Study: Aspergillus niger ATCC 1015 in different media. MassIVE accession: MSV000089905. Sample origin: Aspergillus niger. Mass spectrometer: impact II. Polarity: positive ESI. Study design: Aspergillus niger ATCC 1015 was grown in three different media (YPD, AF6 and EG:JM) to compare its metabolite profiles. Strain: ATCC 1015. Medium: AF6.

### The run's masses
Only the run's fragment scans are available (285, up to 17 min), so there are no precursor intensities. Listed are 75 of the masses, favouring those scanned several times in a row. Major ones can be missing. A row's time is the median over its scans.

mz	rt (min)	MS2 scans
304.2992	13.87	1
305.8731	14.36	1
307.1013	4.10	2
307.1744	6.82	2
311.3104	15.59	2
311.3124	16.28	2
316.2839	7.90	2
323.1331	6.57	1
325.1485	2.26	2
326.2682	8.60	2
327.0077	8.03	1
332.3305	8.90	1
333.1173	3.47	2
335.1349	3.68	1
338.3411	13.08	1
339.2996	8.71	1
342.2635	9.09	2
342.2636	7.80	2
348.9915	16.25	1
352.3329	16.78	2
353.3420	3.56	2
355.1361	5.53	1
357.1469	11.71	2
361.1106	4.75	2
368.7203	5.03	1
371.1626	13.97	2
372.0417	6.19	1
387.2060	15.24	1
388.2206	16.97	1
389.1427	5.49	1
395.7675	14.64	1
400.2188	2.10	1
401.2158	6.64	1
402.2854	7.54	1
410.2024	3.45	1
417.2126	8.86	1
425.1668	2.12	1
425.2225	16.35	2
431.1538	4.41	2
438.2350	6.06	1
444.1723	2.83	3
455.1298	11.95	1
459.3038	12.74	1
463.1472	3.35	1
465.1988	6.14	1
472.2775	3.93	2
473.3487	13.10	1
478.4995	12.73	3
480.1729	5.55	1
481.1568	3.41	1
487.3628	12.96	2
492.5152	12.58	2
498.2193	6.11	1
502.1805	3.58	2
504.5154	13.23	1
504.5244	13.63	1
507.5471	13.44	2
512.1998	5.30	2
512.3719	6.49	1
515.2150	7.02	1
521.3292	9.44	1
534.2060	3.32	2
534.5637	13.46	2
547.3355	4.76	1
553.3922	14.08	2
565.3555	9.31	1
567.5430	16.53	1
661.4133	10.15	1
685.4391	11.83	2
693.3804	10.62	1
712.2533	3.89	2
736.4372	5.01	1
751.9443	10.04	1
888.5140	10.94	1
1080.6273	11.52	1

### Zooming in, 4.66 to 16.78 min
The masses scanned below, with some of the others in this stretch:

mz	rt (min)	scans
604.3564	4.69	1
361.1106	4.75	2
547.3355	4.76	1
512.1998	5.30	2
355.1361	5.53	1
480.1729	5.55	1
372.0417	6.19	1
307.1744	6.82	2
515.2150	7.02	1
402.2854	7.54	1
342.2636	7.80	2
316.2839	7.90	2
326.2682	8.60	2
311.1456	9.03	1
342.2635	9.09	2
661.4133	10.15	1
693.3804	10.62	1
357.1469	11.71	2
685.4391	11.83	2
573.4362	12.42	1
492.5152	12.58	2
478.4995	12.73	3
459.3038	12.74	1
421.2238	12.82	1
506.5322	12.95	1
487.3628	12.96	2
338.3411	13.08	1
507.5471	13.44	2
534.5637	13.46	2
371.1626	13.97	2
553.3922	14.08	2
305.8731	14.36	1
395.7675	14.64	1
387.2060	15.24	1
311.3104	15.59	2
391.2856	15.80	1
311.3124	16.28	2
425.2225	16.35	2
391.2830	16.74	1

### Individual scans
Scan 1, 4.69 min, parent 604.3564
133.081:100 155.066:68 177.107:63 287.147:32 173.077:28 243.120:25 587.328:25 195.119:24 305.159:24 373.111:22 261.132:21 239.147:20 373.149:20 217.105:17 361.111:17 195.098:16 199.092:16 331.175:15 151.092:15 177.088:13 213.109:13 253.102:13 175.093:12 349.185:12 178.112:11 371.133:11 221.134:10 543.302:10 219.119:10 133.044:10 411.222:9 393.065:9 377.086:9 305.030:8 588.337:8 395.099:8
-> Best ion formula, uncertain: C26H54NO14+. A better scan would help confirm this. Much of the strong signal is not assigned to this ion.

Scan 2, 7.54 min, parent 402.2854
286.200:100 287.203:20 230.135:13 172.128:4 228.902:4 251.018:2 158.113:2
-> [M+H]+ of C21H39NO6; best candidate, uncertain: butyl 3-[bis(3-butoxy-3-oxopropyl)amino]propanoate, CCCCOC(=O)CCN(CCC(=O)OCCCC)CCC(=O)OCCCC.
Peak assignments:
  286.200 = C15H28NO4+
Candidates for C21H39NO6 [M+H]+, with the chance of each:
  butyl 3-[bis(3-butoxy-3-oxopropyl)amino]propanoate, CCCCOC(=O)CCN(CCC(=O)OCCCC)CCC(=O)OCCCC 0.54
  CC(C)COC(=O)CCN(CCC(=O)OCC(C)C)CCC(=O)OCC(C)C 0.09
  something else 0.37

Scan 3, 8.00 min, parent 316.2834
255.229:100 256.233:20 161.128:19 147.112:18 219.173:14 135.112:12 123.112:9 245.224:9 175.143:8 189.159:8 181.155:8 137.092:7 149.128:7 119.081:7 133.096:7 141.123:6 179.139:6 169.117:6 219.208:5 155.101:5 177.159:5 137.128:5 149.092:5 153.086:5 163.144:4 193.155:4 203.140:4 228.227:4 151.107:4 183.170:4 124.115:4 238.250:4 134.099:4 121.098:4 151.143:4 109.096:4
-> Best ion formula, uncertain: C18H38NO3+. A better scan would help confirm this.
Peak assignments:
  245.224 = C18H29+
  255.229 = C16H31O2+ (C2H7NO lost)

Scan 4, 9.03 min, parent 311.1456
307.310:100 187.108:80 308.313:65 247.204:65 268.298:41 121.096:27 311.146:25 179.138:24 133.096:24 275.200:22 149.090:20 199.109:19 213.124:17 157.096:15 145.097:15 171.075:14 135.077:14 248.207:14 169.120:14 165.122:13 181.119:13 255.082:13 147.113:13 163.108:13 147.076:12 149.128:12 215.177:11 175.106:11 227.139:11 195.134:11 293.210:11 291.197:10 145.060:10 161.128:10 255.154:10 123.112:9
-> Best ion formula, uncertain: C14H24NaO6+. The call may need more than this one scan. Much of the strong signal is not assigned to this ion.

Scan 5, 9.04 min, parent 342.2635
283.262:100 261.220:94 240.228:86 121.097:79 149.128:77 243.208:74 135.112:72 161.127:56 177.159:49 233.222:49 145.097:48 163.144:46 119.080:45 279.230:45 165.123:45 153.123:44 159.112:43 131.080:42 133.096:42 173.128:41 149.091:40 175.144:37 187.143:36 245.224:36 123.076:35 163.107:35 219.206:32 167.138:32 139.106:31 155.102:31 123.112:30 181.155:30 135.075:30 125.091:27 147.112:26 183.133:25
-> Best ion formula, uncertain: C19H36NO4+. Much of the strong signal is not assigned to this ion.

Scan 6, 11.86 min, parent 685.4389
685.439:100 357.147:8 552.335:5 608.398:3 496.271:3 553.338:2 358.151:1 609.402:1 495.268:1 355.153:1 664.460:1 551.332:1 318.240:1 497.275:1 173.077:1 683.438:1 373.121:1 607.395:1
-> Best ion formula, uncertain: C42H63NaO4P+. This ion alone may not settle the call.

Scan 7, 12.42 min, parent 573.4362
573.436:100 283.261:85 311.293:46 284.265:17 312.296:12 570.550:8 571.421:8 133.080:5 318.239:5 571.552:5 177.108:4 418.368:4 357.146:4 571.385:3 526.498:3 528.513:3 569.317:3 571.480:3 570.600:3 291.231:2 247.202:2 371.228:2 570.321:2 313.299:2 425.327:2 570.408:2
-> Best ion formula, uncertain: C32H61O8+.
Peak assignments:
  283.261 = C18H35O2+
  311.293 = C20H39O2+
  573.436 = C32H61O8+ (precursor)

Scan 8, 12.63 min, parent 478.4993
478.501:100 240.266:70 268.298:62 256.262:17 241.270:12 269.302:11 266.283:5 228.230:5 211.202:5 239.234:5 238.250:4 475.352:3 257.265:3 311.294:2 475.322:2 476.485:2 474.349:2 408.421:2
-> Best ion formula, uncertain: C32H64NO+.
Peak assignments:
  228.230 = C14H30NO+
  238.250 = C16H32N+
  239.234 = C16H31O+
  240.266 = C16H34N+
  256.262 = C16H34NO+
  266.283 = C18H36N+
  268.298 = C18H38N+
  478.501 = C32H64NO+ (precursor)
Candidates for C32H63NO [M+H]+, with the chance of each:
  N-[(Z)-octadec-9-enyl]tetradecanamide, CCCCCCCCC=CCCCCCCCCNC(=O)CCCCCCCCCCCCC 0.17
  N-[(Z)-hexadec-9-enyl]hexadecanamide, CCCCCCC=CCCCCCCCCNC(=O)CCCCCCCCCCCCCCC 0.06
  something else 0.77

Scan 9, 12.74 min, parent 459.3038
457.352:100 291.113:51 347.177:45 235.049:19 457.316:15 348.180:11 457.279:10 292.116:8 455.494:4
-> Ion formula C28H44O3P+; adduct and structure open. A better scan would help confirm this.

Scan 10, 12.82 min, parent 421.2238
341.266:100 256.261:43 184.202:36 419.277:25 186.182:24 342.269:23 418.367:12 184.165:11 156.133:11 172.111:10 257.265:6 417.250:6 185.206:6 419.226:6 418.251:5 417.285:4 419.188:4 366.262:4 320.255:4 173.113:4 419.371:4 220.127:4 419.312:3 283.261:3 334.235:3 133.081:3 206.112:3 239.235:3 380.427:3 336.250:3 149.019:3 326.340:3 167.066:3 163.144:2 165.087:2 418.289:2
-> Best ion formula, uncertain: C18H38NaO7S+.

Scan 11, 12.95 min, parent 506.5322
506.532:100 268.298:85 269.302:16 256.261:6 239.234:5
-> Best ion formula, uncertain: C34H68NO+.
Peak assignments:
  239.234 = C16H31O+
  256.261 = C16H34NO+
  268.298 = C18H38N+
  506.532 = C34H68NO+ (precursor)
Candidates for C34H67NO [M+H]+, with the chance of each:
  N-[(Z)-octadec-9-enyl]hexadecanamide, CCCCCCCCC=CCCCCCCCCNC(=O)CCCCCCCCCCCCCCC 0.34
  something else 0.66

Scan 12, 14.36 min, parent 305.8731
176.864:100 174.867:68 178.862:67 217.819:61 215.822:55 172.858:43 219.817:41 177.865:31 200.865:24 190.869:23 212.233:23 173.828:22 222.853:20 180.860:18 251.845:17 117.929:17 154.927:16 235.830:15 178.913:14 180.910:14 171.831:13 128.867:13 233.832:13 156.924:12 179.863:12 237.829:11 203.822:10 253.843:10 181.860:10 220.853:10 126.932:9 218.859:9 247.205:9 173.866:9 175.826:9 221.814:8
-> Reads as inorganic or metal-containing ion.

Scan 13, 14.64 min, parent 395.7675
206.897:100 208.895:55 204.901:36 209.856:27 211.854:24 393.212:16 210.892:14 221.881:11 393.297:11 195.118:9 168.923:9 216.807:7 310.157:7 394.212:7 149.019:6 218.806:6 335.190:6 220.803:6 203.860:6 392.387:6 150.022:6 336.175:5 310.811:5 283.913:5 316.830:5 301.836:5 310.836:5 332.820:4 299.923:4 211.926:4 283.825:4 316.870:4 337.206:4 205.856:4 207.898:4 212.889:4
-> Reads as inorganic or metal-containing ion.

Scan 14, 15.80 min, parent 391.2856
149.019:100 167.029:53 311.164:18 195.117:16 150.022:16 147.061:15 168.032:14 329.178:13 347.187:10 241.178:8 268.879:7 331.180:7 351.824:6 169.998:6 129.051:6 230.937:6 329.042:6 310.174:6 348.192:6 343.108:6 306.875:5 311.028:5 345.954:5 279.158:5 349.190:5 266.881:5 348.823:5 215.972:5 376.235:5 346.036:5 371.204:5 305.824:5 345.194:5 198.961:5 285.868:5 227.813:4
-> Ion formula C24H39O4+; adduct and structure open. Much of the strong signal is not assigned to this ion.

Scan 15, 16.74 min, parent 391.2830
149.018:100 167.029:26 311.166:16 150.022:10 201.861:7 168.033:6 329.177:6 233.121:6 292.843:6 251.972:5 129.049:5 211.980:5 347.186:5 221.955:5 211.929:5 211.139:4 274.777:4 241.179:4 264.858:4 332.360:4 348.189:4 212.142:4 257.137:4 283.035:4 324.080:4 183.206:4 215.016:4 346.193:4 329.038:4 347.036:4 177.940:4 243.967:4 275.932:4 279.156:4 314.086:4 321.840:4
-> Ion formula C24H39O4+; adduct and structure open. Much of the strong signal is not assigned to this ion.

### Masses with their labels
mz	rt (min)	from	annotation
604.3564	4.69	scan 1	tentatively C26H54NO14+ (the spectrum may be mixed)
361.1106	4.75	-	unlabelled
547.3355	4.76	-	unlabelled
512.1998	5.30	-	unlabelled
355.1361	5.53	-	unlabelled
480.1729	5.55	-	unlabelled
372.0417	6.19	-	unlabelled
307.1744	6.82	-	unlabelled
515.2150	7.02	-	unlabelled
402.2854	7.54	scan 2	tentatively butyl 3-[bis(3-butoxy-3-oxopropyl)amino]propanoate, C21H39NO6 [M+H]+, usually a lab contaminant
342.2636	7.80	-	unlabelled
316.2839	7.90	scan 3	tentatively C18H38NO3+
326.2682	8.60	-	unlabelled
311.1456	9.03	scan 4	tentatively C14H24NaO6+ (the spectrum may be mixed)
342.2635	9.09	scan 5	tentatively C19H36NO4+ (the spectrum may be mixed)
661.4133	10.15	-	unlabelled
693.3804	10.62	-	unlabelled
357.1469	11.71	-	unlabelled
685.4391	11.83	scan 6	tentatively C42H63NaO4P+
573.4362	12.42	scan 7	tentatively C32H61O8+
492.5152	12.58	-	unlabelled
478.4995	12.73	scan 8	tentatively C32H64NO+
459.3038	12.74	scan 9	probably C28H44O3P+
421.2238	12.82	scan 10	tentatively C18H38NaO7S+
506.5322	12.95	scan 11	tentatively C34H68NO+
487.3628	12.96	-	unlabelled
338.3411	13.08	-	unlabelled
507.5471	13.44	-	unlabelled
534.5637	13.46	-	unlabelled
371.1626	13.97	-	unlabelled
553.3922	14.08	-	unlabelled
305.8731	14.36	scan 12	probably an inorganic or metal-containing ion
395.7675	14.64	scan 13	probably an inorganic or metal-containing ion
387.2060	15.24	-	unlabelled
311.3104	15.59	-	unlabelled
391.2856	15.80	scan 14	probably C24H39O4+ (the spectrum may be mixed)
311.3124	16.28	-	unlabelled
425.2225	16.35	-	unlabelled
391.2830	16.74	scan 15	probably C24H39O4+ (the spectrum may be mixed)